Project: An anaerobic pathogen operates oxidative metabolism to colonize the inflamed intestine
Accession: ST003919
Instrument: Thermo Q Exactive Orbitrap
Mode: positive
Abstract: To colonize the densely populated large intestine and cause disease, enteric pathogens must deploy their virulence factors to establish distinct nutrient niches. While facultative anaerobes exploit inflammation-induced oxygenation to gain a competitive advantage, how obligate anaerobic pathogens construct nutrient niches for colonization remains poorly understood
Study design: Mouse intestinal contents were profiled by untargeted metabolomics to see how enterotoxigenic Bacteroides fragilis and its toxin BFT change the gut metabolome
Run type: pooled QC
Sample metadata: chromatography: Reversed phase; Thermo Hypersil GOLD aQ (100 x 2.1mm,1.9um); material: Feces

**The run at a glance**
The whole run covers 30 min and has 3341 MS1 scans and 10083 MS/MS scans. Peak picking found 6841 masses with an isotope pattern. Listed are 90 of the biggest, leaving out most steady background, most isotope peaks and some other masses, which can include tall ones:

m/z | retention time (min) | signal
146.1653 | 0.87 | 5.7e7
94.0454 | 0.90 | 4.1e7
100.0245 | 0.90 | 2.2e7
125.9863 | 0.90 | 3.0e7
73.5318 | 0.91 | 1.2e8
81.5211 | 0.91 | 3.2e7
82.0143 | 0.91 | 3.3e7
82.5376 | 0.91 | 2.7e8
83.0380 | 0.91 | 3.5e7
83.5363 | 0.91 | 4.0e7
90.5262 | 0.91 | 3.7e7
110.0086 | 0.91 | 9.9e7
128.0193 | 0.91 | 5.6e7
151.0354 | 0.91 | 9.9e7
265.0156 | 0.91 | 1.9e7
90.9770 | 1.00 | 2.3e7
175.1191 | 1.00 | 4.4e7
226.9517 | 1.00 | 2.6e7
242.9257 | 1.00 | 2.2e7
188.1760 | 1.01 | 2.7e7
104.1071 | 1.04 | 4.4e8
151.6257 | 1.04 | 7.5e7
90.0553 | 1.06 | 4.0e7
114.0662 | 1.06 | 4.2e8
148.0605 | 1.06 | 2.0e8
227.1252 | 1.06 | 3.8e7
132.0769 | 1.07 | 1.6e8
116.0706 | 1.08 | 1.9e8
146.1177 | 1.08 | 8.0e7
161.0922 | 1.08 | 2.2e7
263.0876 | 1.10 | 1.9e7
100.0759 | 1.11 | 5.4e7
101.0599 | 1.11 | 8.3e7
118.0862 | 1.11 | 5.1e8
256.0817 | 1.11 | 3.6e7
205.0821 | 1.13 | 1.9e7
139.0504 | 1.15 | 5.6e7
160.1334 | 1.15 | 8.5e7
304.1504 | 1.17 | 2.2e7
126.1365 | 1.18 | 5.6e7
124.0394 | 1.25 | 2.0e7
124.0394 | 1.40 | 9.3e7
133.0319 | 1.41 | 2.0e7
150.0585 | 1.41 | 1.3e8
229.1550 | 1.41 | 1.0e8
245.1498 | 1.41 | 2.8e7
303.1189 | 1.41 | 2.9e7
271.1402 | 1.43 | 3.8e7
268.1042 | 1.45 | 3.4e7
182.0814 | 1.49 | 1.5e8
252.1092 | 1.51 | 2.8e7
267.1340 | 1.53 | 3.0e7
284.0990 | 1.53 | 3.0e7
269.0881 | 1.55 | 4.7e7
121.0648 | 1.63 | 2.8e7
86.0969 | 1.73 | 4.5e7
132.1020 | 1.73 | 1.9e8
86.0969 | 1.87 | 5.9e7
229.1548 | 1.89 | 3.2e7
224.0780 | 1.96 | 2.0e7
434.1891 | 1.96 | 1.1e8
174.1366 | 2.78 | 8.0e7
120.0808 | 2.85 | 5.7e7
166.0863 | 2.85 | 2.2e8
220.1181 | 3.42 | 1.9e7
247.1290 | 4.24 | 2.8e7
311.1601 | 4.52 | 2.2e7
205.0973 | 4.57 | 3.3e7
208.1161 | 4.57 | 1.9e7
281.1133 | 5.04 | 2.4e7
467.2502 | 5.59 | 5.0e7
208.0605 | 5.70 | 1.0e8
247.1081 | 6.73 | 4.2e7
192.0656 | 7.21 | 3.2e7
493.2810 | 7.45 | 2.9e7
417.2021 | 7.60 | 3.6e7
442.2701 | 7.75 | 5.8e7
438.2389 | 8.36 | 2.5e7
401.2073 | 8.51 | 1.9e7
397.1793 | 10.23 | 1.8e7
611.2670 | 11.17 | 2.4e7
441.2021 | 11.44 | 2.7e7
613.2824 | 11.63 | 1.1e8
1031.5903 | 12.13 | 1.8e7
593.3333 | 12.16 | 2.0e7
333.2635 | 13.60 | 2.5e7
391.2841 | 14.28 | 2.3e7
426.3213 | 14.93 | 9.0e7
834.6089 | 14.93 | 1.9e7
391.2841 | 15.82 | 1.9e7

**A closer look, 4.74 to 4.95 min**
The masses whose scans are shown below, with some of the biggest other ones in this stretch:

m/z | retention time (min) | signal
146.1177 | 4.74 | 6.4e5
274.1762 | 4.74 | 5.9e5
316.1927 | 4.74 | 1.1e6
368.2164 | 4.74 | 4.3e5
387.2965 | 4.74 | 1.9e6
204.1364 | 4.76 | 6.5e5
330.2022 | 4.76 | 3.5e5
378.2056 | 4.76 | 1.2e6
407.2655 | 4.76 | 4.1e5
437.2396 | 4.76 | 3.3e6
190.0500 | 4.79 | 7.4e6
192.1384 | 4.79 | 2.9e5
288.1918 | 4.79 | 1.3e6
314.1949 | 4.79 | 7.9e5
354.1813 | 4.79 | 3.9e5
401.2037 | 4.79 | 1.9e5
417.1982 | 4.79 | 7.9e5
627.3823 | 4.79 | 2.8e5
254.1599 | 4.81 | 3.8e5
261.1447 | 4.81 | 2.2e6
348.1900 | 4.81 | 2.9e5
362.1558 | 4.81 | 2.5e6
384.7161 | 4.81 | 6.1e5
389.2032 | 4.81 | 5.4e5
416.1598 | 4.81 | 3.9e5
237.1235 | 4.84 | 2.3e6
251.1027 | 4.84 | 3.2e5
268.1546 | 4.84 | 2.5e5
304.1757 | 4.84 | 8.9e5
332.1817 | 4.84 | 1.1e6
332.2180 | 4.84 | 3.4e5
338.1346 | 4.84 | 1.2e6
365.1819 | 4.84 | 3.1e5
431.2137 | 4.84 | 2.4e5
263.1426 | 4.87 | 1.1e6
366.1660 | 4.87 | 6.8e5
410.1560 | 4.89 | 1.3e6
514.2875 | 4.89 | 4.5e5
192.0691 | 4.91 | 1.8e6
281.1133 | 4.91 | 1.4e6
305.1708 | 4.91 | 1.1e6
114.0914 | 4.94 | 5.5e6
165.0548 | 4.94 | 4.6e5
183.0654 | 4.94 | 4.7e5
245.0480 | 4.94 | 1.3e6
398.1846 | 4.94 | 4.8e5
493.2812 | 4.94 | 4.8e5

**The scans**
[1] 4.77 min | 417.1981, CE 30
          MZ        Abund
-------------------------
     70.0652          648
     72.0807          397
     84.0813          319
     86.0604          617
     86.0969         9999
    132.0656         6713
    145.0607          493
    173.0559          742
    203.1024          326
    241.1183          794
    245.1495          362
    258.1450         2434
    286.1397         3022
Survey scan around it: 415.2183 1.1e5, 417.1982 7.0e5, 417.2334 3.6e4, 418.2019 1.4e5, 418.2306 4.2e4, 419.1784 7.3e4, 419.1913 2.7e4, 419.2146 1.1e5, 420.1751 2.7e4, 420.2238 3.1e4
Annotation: Ion C17H29N4O8+, likely [M+H]+ of C17H28N4O8; structure open. Estimated probability 0.99.
Peaks: m/z 70.0652 C4H8N+ | m/z 86.0604 C4H8NO+ | m/z 86.0969 C5H12N+ | m/z 132.0656 C5H10NO3+ | m/z 145.0607 C5H9N2O3+ | m/z 173.0559 C6H9N2O4+ | m/z 241.1183 C11H17N2O4+ (C6H12N2O4 lost) | m/z 258.1450 C11H20N3O4+ (C6H9NO4 lost) | m/z 286.1397 C12H20N3O5+ (C5H9NO3 lost)
Chance of each structure for C17H28N4O8 [M+H]+: CCC(C)C(NC(=O)C(CC(=O)O)NC(=O)CN)C(=O)N1CC(O)CC1C(=O)O (in silico), p=0.07 | CC(C)CC(NC(=O)CNC(=O)C(N)CC(=O)O)C(=O)N1CC(O)CC1C(=O)O (in silico), p=0.07 | CCC(C)C(NC(=O)CNC(=O)C(N)CC(=O)O)C(=O)N1CC(O)CC1C(=O)O (in silico), p=0.04 | none of these, p=0.82

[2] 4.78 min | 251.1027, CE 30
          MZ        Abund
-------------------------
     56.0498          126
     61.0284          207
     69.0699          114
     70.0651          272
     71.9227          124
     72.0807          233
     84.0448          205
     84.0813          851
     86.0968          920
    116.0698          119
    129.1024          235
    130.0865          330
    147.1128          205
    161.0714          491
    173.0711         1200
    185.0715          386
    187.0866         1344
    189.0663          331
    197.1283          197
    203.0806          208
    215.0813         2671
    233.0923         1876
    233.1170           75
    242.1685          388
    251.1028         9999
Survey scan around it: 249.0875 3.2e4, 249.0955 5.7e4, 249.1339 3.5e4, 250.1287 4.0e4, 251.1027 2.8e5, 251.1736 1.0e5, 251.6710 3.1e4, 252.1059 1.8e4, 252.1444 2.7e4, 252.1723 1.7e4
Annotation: The ion is C12H15N2O4+. Estimated probability 0.99.
Peaks: m/z 56.0498 C3H6N+ (C9H9NO4 lost) | m/z 61.0284 C2H5O2+ (C10H10N2O2 lost) | m/z 69.0699 C5H9+ (C7H6N2O4 lost) | m/z 70.0651 C4H8N+ (C8H7NO4 lost) | m/z 72.0807 C4H10N+ (C8H5NO4 lost) | m/z 84.0448 C4H6NO+ (C8H9NO3 lost) | m/z 84.0813 C5H10N+ (C7H5NO4 lost) | m/z 116.0698 C5H10NO2+ (C7H5NO2 lost) | m/z 130.0865 C6H12NO2+ (C6H3NO2 lost) | m/z 161.0714 C9H9N2O+ (C3H6O3 lost) | m/z 173.0711 C10H9N2O+ (C2H6O3 lost) | m/z 185.0715 C11H9N2O+ | m/z 187.0866 C11H11N2O+ (CH2O2 + H2O lost) | m/z 189.0663 C10H9N2O2+ (C2H6O2 lost) | m/z 215.0813 C12H11N2O2+ (2 H2O lost) | m/z 233.0923 C12H13N2O3+ (H2O lost) | m/z 251.1028 precursor

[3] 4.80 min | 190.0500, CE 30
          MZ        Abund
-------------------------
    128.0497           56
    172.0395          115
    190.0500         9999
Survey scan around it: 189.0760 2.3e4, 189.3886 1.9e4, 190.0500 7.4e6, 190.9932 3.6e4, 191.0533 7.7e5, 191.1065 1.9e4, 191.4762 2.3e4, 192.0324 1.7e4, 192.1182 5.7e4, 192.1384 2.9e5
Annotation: Ion C10H8NO3+, likely [M+H]+ of C10H7NO3; structure open. Estimated probability 0.75.
Peaks: m/z 128.0497 C9H6N+ (CH2O3 lost) | m/z 172.0395 C10H6NO2+ (H2O lost) | m/z 190.0500 precursor
Chance of each structure for C10H7NO3 [M+H]+: 4-oxo-1H-quinoline-3-carboxylic acid, O=C(O)c1cnc2ccccc2c1O, p=0.08 | O=C(O)c1ccc(O)c2ncccc12, p=0.06 | none of these, p=0.86

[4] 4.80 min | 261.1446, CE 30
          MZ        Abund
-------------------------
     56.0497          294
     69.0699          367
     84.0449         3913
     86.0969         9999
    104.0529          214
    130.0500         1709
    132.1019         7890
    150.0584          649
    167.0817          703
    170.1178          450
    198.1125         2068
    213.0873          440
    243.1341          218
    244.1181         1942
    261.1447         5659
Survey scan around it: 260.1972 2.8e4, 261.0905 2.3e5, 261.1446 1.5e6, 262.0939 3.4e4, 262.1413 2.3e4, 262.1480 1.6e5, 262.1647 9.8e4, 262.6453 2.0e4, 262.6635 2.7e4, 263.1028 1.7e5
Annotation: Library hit: gamma-Glutamylleucine; C11H20N2O5; [M+H]+; CC(C)CC(NC(=O)CCC(N)C(=O)O)C(=O)O. Stereochemistry is not determined.
Peaks: m/z 56.0497 C3H6N+ | m/z 84.0449 C4H6NO+ (C7H15NO4 lost) | m/z 86.0969 C5H12N+ (C6H9NO5 lost) | m/z 130.0500 C5H8NO3+ (C6H13NO2 lost) | m/z 132.1019 C6H14NO2+ (C5H7NO3 lost) | m/z 170.1178 C9H16NO2+ (C2H5NO3 lost) | m/z 198.1125 C10H16NO3+ (CH5NO2 lost) | m/z 243.1341 C11H19N2O4+ (H2O lost) | m/z 244.1181 C11H18NO5+ (NH3 lost) | m/z 261.1447 precursor

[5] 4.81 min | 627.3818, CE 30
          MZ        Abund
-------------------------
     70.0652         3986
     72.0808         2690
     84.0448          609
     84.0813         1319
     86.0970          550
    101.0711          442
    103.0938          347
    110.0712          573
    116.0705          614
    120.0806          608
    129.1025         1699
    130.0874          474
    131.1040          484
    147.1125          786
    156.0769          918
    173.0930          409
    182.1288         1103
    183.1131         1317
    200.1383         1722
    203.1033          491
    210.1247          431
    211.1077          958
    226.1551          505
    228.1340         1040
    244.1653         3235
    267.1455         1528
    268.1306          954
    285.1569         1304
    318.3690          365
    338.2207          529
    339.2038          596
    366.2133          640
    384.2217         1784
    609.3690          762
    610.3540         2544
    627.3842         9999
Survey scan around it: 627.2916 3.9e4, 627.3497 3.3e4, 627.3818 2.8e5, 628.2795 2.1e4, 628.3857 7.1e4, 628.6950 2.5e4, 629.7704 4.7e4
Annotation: Ion C28H51N8O8+, likely [M+H]+ of C28H50N8O8; structure open. Estimated probability 0.99.
Peaks: m/z 70.0652 C4H8N+ | m/z 72.0808 C4H10N+ | m/z 84.0448 C4H6NO+ | m/z 84.0813 C5H10N+ | m/z 86.0970 C5H12N+ | m/z 101.0711 C4H9N2O+ | m/z 110.0712 C5H8N3+ | m/z 116.0705 C5H10NO2+ | m/z 120.0806 C8H10N+ | m/z 129.1025 C6H13N2O+ | m/z 130.0874 C6H12NO2+ | m/z 147.1125 C6H15N2O2+ | m/z 156.0769 C6H10N3O2+ | m/z 173.0930 C7H13N2O3+ | m/z 182.1288 C9H16N3O+ | m/z 183.1131 C9H15N2O2+ | m/z 210.1247 C10H16N3O2+ | m/z 211.1077 C10H15N2O3+ | m/z 226.1551 C11H20N3O2+ | m/z 228.1340 C10H18N3O3+ | m/z 244.1653 C11H22N3O3+ | m/z 267.1455 C12H19N4O3+ | m/z 268.1306 C13H14N7+ | m/z 627.3842 precursor

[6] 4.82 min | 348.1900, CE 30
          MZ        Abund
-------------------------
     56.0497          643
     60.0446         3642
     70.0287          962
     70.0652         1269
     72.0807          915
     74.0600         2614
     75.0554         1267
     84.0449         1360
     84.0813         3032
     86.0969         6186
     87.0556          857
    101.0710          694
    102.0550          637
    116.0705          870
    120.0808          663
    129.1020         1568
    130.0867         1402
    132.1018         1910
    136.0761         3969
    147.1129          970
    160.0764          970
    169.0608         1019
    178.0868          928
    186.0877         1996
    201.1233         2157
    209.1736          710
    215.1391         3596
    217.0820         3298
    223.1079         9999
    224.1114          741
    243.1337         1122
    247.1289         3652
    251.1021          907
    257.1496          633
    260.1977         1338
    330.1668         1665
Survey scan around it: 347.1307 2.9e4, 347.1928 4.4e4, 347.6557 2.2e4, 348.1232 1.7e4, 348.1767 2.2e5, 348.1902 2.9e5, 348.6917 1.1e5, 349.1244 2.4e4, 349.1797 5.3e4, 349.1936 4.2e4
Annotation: Small ions: 169.0608 C7H9N2O3+, 147.1129 C6H15N2O2+, 136.0761 C8H10NO+, 132.1018 C6H14NO2+, 130.0867 C6H12NO2+, 129.1020 C6H13N2O+, 120.0808 C8H10N+, 116.0705 C5H10NO2+, 102.0550 C4H8NO2+, 101.0710 C4H9N2O+, 87.0556 C3H7N2O+, 86.0969 C5H12N+, 84.0813 C5H10N+, 84.0449 C4H6NO+, 75.0554 C2H7N2O+, 74.0600 C3H8NO+, 72.0807 C4H10N+, 70.0652 C4H8N+, 70.0287 C3H4NO+, 60.0446 C2H6NO+, 56.0497 C3H6N+. Commonly read as 136.0761 (tyrosine immonium), 86.0969 (leucine or isoleucine immonium), 84.0813 (lysine or pipecolate immonium), though other structures fit. Tentative formulas, best first: C16H27N3NaO4+ 0.08. The spectrum may be mixed.

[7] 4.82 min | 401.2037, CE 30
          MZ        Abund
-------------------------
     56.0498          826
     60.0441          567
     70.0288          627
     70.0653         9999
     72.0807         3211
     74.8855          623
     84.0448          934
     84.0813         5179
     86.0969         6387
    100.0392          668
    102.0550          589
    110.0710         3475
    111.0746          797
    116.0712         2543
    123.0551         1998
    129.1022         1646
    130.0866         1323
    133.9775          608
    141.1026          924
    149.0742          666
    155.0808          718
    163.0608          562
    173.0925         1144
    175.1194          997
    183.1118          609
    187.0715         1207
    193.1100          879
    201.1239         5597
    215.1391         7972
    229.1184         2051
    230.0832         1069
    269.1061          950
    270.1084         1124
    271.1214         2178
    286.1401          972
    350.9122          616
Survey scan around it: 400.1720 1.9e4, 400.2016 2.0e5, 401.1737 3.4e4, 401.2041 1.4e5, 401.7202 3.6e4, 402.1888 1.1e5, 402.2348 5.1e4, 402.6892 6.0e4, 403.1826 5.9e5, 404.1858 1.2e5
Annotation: Ion C17H29N4O7+, likely [M+H]+ of C17H28N4O7; structure open. Estimated probability 0.89.
Peaks: m/z 56.0498 C3H6N+ | m/z 60.0441 C2H6NO+ | m/z 70.0288 C3H4NO+ | m/z 70.0653 C4H8N+ | m/z 72.0807 C4H10N+ | m/z 84.0448 C4H6NO+ | m/z 84.0813 C5H10N+ | m/z 86.0969 C5H12N+ | m/z 100.0392 C4H6NO2+ | m/z 102.0550 C4H8NO2+ | m/z 110.0710 C5H8N3+ | m/z 116.0712 C5H10NO2+ | m/z 123.0551 C6H7N2O+ | m/z 129.1022 C6H13N2O+ | m/z 130.0866 C6H12NO2+ | m/z 141.1026 C7H13N2O+ | m/z 155.0808 C7H11N2O2+ | m/z 173.0925 C7H13N2O3+ | m/z 175.1194 C6H15N4O2+ | m/z 187.0715 C7H11N2O4+ | m/z 201.1239 C9H17N2O3+ | m/z 215.1391 C10H19N2O3+ (C7H10N2O4 lost) | m/z 229.1184 C10H17N2O4+ (C7H12N2O3 lost) | m/z 270.1084 C11H16N3O5+ (C6H13NO2 lost) | m/z 271.1214 C16H17NO3+• | m/z 286.1401 C12H20N3O5+ (C5H9NO2 lost)

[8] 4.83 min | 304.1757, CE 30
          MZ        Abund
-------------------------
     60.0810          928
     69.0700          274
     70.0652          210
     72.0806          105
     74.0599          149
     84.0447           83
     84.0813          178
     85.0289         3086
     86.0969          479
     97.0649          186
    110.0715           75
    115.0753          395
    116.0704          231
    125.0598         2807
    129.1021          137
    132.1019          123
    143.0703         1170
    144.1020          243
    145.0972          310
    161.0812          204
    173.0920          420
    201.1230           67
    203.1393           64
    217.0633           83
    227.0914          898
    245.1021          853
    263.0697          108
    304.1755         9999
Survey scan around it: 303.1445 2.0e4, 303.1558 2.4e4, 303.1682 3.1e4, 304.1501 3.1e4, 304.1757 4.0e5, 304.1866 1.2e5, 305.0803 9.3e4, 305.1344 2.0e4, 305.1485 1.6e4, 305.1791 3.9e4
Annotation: Fragments are those of a acylcarnitine. Mass fits CAR 7:1;O2, C14H25NO6, as [M+H]+.
Peaks: m/z 60.0810 C3H10N+ | m/z 69.0700 C5H9+ | m/z 70.0652 C4H8N+ | m/z 74.0599 C3H8NO+ | m/z 84.0813 C5H10N+ | m/z 85.0289 C4H5O2+ | m/z 86.0969 C5H12N+ | m/z 97.0649 C6H9O+ | m/z 115.0753 C6H11O2+ (C8H15NO4 lost) | m/z 116.0704 C5H10NO2+ (C9H16O4 lost) | m/z 125.0598 C7H9O2+ (C7H17NO4 lost) | m/z 143.0703 C7H11O3+ (C7H15NO3 lost) | m/z 144.1020 C7H14NO2+ (C7H12O4 lost) | m/z 161.0812 C7H13O4+ (C7H13NO2 lost) | m/z 227.0914 C11H15O5+ | m/z 245.1021 C11H17O6+ (C3H9N lost) | m/z 304.1755 precursor

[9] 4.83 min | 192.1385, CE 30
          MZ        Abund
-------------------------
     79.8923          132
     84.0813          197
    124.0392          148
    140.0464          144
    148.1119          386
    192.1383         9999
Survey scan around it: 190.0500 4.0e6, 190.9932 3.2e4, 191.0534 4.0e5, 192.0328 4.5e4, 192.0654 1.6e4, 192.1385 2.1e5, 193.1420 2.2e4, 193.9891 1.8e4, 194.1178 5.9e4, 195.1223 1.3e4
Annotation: The ion is C12H18NO+. Estimated probability 0.95.
Peaks: m/z 84.0813 C5H10N+ (C7H8O lost) | m/z 148.1119 C10H14N+ (C2H4O lost) | m/z 192.1383 precursor

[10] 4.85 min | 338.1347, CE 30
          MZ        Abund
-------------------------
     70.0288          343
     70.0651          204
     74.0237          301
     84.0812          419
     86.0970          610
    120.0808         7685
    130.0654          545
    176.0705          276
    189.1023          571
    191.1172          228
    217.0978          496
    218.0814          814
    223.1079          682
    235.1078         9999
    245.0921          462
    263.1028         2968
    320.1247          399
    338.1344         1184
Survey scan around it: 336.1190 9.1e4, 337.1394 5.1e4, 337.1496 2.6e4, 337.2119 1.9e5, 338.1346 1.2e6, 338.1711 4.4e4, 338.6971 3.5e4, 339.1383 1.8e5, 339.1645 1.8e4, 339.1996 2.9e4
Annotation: Tentatively Asp-Phe-Gly, NC(CC(=O)O)C(=O)NC(Cc1ccccc1)C(=O)NCC(=O)O or a related isomer (C15H19N3O6, [M+H]+). Estimated probability 0.51.
Peaks: m/z 84.0812 C5H10N+ | m/z 86.0970 C5H12N+ | m/z 120.0808 C8H10N+ | m/z 130.0654 C9H8N+ | m/z 189.1023 C11H13N2O+ (C4H7NO5 lost) | m/z 217.0978 C12H13N2O2+ (C3H7NO4 lost) | m/z 218.0814 C12H12NO3+ (C3H8N2O3 lost) | m/z 223.1079 C11H15N2O3+ (C4H5NO3 lost) | m/z 235.1078 C12H15N2O3+ (C3H5NO3 lost) | m/z 245.0921 C13H13N2O3+ (C2H7NO3 lost) | m/z 263.1028 C13H15N2O4+ (C2H5NO2 lost) | m/z 338.1344 precursor
Chance of each structure for C15H19N3O6 [M+H]+: Asp-Phe-Gly, NC(CC(=O)O)C(=O)NC(Cc1ccccc1)C(=O)NCC(=O)O, p=0.10 | none of these, p=0.90

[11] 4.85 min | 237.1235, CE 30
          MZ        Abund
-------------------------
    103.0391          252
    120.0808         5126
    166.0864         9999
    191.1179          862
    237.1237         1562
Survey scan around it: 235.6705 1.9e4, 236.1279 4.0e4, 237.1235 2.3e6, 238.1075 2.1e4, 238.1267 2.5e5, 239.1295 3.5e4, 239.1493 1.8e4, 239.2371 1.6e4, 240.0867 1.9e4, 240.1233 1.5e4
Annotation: Ion C12H17N2O3+, likely [M+H]+ of C12H16N2O3; structure open. Estimated probability 1.00. Likely class: Carboxylic acids and derivatives.
Peaks: m/z 120.0808 C8H10N+ (C4H7NO3 lost) | m/z 166.0864 C9H12NO2+ (C3H5NO lost) | m/z 191.1179 C11H15N2O+ (CH2O2 lost) | m/z 237.1237 precursor
Chance of each structure for C12H16N2O3 [M+H]+: Ala-phe, CC(N)C(=O)NC(Cc1ccccc1)C(=O)O, p=0.31 | none of these, p=0.69

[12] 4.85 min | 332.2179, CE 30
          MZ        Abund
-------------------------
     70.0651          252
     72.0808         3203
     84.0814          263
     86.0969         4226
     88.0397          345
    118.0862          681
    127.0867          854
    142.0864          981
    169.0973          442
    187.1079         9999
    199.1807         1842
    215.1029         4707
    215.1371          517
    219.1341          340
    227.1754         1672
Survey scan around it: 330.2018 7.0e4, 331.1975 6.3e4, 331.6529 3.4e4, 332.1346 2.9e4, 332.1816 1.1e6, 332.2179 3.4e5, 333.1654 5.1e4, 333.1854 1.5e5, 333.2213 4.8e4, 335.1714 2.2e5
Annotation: Ion C15H30N3O5+, likely [M+H]+ of C15H29N3O5; structure open. Estimated probability 0.99.
Peaks: m/z 72.0808 C4H10N+ | m/z 86.0969 C5H12N+ | m/z 118.0862 C5H12NO2+ | m/z 127.0867 C6H11N2O+ | m/z 142.0864 C7H12NO2+ (C8H18N2O3 lost) | m/z 169.0973 C8H13N2O2+ (C7H17NO3 lost) | m/z 187.1079 C8H15N2O3+ (C7H15NO2 lost) | m/z 199.1807 C11H23N2O+ (C4H7NO4 lost) | m/z 215.1029 C9H15N2O4+ (C6H15NO lost) | m/z 227.1754 C12H23N2O2+ (C3H7NO3 lost)
Chance of each structure for C15H29N3O5 [M+H]+: Ile-Leu-Ser, CCC(C)C(N)C(=O)NC(CC(C)C)C(=O)NC(CO)C(=O)O, p=0.05 | Leu-Ile-Ser, CCC(C)C(NC(=O)C(N)CC(C)C)C(=O)NC(CO)C(=O)O, p=0.04 | Ile-Ile-Ser, CCC(C)C(N)C(=O)NC(C(=O)NC(CO)C(=O)O)C(C)CC, p=0.04 | none of these, p=0.87

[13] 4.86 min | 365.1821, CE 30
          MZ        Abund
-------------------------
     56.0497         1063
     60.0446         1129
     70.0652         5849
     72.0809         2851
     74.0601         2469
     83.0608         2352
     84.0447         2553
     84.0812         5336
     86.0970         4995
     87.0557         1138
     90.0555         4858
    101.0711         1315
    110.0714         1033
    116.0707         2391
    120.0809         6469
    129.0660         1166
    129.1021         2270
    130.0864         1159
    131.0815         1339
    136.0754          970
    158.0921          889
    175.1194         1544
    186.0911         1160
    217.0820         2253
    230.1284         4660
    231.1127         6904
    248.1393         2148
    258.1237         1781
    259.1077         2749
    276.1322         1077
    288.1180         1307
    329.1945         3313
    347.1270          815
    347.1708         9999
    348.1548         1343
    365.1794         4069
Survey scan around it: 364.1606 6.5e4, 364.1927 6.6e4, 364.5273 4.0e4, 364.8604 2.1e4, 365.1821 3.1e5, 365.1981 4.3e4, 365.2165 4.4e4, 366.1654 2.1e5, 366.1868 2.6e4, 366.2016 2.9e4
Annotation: Tentatively Gln-Phe-Ala, CC(NC(=O)C(Cc1ccccc1)NC(=O)C(N)CCC(N)=O)C(=O)O or a related isomer (C17H24N4O5, [M+H]+). Estimated probability 0.52.
Peaks: m/z 56.0497 C3H6N+ | m/z 60.0446 C2H6NO+ | m/z 70.0652 C4H8N+ | m/z 72.0809 C4H10N+ | m/z 74.0601 C3H8NO+ | m/z 83.0608 C4H7N2+ | m/z 84.0447 C4H6NO+ | m/z 84.0812 C5H10N+ | m/z 86.0970 C5H12N+ | m/z 87.0557 C3H7N2O+ | m/z 90.0555 C3H8NO2+ | m/z 101.0711 C4H9N2O+ | m/z 110.0714 C5H8N3+ | m/z 116.0707 C5H10NO2+ | m/z 120.0809 C8H10N+ | m/z 129.0660 C5H9N2O2+ | m/z 129.1021 C6H13N2O+ | m/z 130.0864 C6H12NO2+ | m/z 131.0815 C5H11N2O2+ | m/z 136.0754 C8H10NO+ | m/z 158.0921 C6H12N3O2+ | m/z 175.1194 C6H15N4O2+ (C11H10O3 lost) | m/z 186.0911 C12H12NO+ (C5H13N3O4 lost) | m/z 217.0820 C8H13N2O5+ (C9H12N2 lost) | m/z 230.1284 C13H16N3O+ (C4H9NO4 lost) | m/z 231.1127 C13H15N2O2+ (C4H10N2O3 lost) | m/z 248.1393 C13H18N3O2+ (C4H7NO3 lost) | m/z 258.1237 C14H16N3O2+ (C3H9NO3 lost) | m/z 259.1077 C14H15N2O3+ (C3H10N2O2 lost) | m/z 347.1708 C17H23N4O4+ (H2O lost) | m/z 348.1548 C17H22N3O5+ (NH3 lost) | m/z 365.1794 precursor
Chance of each structure for C17H24N4O5 [M+H]+: Gln-Phe-Ala, CC(NC(=O)C(Cc1ccccc1)NC(=O)C(N)CCC(N)=O)C(=O)O, p=0.26 | none of these, p=0.74

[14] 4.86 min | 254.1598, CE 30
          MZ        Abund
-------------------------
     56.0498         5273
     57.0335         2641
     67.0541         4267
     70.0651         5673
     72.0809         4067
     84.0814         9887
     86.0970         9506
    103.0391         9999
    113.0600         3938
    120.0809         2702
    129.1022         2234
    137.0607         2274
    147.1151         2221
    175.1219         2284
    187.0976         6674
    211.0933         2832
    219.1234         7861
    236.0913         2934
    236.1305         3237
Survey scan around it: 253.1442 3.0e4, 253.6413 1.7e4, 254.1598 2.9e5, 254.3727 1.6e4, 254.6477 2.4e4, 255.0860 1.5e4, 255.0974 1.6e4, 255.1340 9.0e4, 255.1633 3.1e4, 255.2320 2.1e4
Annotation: The ion is C10H24NO6+. Estimated probability 0.99.
Peaks: m/z 57.0335 C3H5O+ | m/z 67.0541 C5H7+ | m/z 103.0391 C4H7O3+ | m/z 113.0600 C6H9O2+ | m/z 137.0607 C8H9O2+ | m/z 187.0976 C9H15O4+ | m/z 219.1234 C10H19O5+ (H2O + NH3 lost)

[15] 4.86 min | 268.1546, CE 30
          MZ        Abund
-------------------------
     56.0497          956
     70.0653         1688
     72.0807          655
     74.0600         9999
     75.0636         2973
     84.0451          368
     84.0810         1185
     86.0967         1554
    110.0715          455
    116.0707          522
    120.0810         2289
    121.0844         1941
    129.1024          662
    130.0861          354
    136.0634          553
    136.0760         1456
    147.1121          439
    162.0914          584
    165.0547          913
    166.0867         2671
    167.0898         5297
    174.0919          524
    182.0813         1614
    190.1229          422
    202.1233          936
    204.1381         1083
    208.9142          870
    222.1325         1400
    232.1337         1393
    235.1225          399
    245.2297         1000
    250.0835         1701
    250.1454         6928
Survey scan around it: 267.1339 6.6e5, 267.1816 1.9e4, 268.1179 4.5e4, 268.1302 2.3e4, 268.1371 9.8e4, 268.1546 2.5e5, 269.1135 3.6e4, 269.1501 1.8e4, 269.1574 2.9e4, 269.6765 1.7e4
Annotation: Ion C14H22NO4+, likely [M+H]+ of C14H21NO4; structure open. Estimated probability 0.75.
Peaks: m/z 56.0497 C3H6N+ | m/z 70.0653 C4H8N+ (C10H14O4 lost) | m/z 72.0807 C4H10N+ (C10H12O4 lost) | m/z 74.0600 C3H8NO+ (C11H14O3 lost) | m/z 84.0810 C5H10N+ (C9H12O4 lost) | m/z 86.0967 C5H12N+ (C9H10O4 lost) | m/z 116.0707 C5H10NO2+ (C9H12O2 lost) | m/z 120.0810 C8H10N+ (C6H12O4 lost) | m/z 136.0760 C8H10NO+ (C6H12O3 lost) | m/z 162.0914 C10H12NO+ (C4H10O3 lost) | m/z 165.0547 C9H9O3+ (C5H13NO lost) | m/z 166.0867 C9H12NO2+ (C5H10O2 lost) | m/z 174.0919 C11H12NO+ | m/z 182.0813 C9H12NO3+ (C5H10O lost) | m/z 190.1229 C12H16NO+ (C2H6O3 lost) | m/z 202.1233 C13H16NO+ | m/z 204.1381 C13H18NO+ (CH2O2 + H2O lost) | m/z 232.1337 C14H18NO2+ (2 H2O lost)

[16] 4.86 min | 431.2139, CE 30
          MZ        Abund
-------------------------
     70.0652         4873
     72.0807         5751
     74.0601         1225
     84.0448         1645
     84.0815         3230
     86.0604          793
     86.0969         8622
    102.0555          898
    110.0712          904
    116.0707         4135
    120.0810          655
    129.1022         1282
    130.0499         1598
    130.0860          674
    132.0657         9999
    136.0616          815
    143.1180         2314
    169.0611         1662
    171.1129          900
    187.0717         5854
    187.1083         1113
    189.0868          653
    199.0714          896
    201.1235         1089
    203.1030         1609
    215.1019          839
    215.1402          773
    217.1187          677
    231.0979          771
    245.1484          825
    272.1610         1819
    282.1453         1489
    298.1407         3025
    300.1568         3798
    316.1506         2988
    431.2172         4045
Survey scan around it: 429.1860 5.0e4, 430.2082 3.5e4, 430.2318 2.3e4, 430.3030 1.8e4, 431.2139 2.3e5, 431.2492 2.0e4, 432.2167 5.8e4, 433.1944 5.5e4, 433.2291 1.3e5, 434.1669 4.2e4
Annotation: Ion C18H31N4O8+, likely [M+H]+ of C18H30N4O8; structure open. Estimated probability 0.97.
Peaks: m/z 70.0652 C4H8N+ | m/z 72.0807 C4H10N+ | m/z 74.0601 C3H8NO+ | m/z 84.0448 C4H6NO+ | m/z 84.0815 C5H10N+ | m/z 86.0604 C4H8NO+ | m/z 86.0969 C5H12N+ | m/z 102.0555 C4H8NO2+ | m/z 110.0712 C5H8N3+ | m/z 116.0707 C5H10NO2+ | m/z 120.0810 C8H10N+ | m/z 129.1022 C6H13N2O+ | m/z 130.0499 C5H8NO3+ | m/z 130.0860 C6H12NO2+ | m/z 132.0657 C5H10NO3+ | m/z 143.1180 C7H15N2O+ | m/z 169.0611 C7H9N2O3+ | m/z 171.1129 C8H15N2O2+ | m/z 187.0717 C7H11N2O4+ | m/z 187.1083 C8H15N2O3+ | m/z 189.0868 C7H13N2O4+ | m/z 199.0714 C8H11N2O4+ | m/z 201.1235 C9H17N2O3+ | m/z 203.1030 C8H15N2O4+ | m/z 215.1402 C10H19N2O3+ | m/z 217.1187 C9H17N2O4+ | m/z 231.0979 C9H15N2O5+ | m/z 272.1610 C12H22N3O4+ (C6H9NO4 lost) | m/z 282.1453 C13H20N3O4+ (C5H11NO4 lost) | m/z 298.1407 C13H20N3O5+ (C5H11NO3 lost) | m/z 300.1568 C15H24O6+• | m/z 316.1506 C13H22N3O6+ (C5H9NO2 lost) | m/z 431.2172 precursor

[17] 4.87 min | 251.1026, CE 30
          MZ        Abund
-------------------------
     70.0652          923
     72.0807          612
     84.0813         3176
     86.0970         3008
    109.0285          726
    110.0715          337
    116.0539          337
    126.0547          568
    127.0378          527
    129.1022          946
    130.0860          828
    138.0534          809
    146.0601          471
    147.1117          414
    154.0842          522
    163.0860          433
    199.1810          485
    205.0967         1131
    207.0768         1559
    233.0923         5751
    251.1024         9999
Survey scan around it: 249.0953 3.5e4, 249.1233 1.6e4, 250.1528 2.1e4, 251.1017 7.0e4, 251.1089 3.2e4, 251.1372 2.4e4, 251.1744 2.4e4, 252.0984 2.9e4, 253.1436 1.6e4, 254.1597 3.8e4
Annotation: The ion is C12H15N2O4+. Estimated probability 0.99.
Peaks: m/z 70.0652 C4H8N+ (C8H7NO4 lost) | m/z 72.0807 C4H10N+ (C8H5NO4 lost) | m/z 84.0813 C5H10N+ (C7H5NO4 lost) | m/z 109.0285 C6H5O2+ (C6H10N2O2 lost) | m/z 126.0547 C6H8NO2+ (C6H7NO2 lost) | m/z 130.0860 C6H12NO2+ (C6H3NO2 lost) | m/z 146.0601 C9H8NO+ (C3H7NO3 lost) | m/z 163.0860 C9H11N2O+ (C3H4O3 lost) | m/z 205.0967 C11H13N2O2+ (CH2O2 lost) | m/z 207.0768 C10H11N2O3+ (C2H4O lost) | m/z 233.0923 C12H13N2O3+ (H2O lost) | m/z 251.1024 precursor

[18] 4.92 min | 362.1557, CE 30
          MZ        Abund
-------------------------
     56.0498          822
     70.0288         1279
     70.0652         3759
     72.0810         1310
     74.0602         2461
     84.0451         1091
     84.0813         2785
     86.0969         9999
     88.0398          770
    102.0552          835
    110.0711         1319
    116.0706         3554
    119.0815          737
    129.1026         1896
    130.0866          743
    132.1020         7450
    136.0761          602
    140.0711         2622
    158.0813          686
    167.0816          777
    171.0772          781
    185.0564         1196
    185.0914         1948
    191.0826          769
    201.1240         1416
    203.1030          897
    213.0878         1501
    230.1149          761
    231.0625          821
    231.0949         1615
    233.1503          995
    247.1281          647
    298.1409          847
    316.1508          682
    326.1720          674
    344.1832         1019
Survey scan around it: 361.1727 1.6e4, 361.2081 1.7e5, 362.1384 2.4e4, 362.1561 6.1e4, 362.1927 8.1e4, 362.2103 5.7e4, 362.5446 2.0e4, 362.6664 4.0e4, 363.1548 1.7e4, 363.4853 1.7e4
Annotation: Ion C14H24N3O8+, likely [M+H]+ of C14H23N3O8; structure open. Estimated probability 0.96.
Peaks: m/z 56.0498 C3H6N+ | m/z 70.0288 C3H4NO+ | m/z 70.0652 C4H8N+ | m/z 72.0810 C4H10N+ | m/z 74.0602 C3H8NO+ | m/z 84.0451 C4H6NO+ | m/z 84.0813 C5H10N+ | m/z 86.0969 C5H12N+ | m/z 88.0398 C3H6NO2+ | m/z 102.0552 C4H8NO2+ | m/z 110.0711 C5H8N3+ | m/z 116.0706 C5H10NO2+ | m/z 119.0815 C4H11N2O2+ | m/z 129.1026 C6H13N2O+ | m/z 130.0866 C6H12NO2+ | m/z 132.1020 C6H14NO2+ | m/z 136.0761 C8H10NO+ | m/z 140.0711 C7H10NO2+ | m/z 158.0813 C7H12NO3+ | m/z 167.0816 C8H11N2O2+ (C6H13NO6 lost) | m/z 171.0772 C7H11N2O3+ (C7H13NO5 lost) | m/z 185.0564 C7H9N2O4+ (C7H15NO4 lost) | m/z 185.0914 C8H13N2O3+ (C6H11NO5 lost) | m/z 191.0826 C10H11N2O2+ | m/z 201.1240 C9H17N2O3+ (C5H7NO5 lost) | m/z 203.1030 C8H15N2O4+ (C6H9NO4 lost) | m/z 213.0878 C9H13N2O4+ (C5H11NO4 lost) | m/z 233.1503 C10H21N2O4+ (C4H3NO4 lost) | m/z 298.1409 C13H20N3O5+ (CH2O2 + H2O lost) | m/z 316.1508 C13H22N3O6+ (CH2O2 lost)
Chance of each structure for C14H23N3O8 [M+H]+: Asp-Asp-Leu, CC(C)CC(NC(=O)C(CC(=O)O)NC(=O)C(N)CC(=O)O)C(=O)O, p=0.08 | Asp-Asp-Ile, CCC(C)C(NC(=O)C(CC(=O)O)NC(=O)C(N)CC(=O)O)C(=O)O, p=0.07 | none of these, p=0.85

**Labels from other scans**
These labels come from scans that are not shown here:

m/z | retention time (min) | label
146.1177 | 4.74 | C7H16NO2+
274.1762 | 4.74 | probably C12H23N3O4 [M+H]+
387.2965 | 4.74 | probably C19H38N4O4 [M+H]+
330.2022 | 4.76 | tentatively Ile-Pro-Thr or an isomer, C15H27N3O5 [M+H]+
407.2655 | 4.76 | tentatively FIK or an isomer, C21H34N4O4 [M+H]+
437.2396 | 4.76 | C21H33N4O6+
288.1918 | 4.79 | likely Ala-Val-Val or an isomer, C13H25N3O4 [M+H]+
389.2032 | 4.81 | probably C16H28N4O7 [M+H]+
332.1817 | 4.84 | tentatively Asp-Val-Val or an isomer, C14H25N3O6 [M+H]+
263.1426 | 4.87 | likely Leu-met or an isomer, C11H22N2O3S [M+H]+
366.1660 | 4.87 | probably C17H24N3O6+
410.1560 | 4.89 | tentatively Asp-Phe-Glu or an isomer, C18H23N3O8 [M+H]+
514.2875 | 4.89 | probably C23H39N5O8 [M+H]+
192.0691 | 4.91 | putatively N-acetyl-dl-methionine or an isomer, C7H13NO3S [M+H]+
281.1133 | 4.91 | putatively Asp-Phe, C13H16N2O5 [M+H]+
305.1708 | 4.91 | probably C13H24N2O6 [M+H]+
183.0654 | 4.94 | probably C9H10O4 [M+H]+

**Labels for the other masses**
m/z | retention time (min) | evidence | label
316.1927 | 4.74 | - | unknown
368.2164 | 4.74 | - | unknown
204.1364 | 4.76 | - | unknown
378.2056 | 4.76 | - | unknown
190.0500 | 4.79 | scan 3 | probably C10H7NO3 [M+H]+
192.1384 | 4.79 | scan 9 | C12H18NO+
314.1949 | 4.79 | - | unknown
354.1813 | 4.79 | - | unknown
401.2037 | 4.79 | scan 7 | probably C17H28N4O7 [M+H]+
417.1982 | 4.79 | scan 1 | probably C17H28N4O8 [M+H]+
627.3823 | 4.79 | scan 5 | probably C28H50N8O8 [M+H]+
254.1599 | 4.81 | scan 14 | C10H24NO6+
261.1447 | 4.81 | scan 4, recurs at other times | putatively gamma-Glutamylleucine or an isomer, C11H20N2O5 [M+H]+ (perhaps background, or a peak's tail)
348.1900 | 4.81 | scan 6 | unknown
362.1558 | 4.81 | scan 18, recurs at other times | probably C14H23N3O8 [M+H]+ (perhaps background, or a peak's tail)
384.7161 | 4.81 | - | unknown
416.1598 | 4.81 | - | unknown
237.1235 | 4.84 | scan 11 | probably C12H16N2O3 [M+H]+
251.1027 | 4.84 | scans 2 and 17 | C12H15N2O4+
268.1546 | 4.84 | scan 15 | probably C14H21NO4 [M+H]+
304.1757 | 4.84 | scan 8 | CAR 7:1;O2, C14H25NO6 [M+H]+
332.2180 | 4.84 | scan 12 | probably C15H29N3O5 [M+H]+
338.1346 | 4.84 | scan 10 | tentatively Asp-Phe-Gly or an isomer, C15H19N3O6 [M+H]+
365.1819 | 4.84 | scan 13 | tentatively Gln-Phe-Ala or an isomer, C17H24N4O5 [M+H]+
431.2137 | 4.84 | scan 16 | probably C18H30N4O8 [M+H]+
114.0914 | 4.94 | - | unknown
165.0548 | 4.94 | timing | probably [M+H-H2O]+ of the molecule that gives 183.0654 (C9H10O4)
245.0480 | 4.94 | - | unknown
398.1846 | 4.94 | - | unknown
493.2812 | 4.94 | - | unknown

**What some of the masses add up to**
- At 4.94 min, 2 masses probably come from one molecule, C9H10O4: 183.0654 [M+H]+ and 165.0548 [M+H-H2O]+.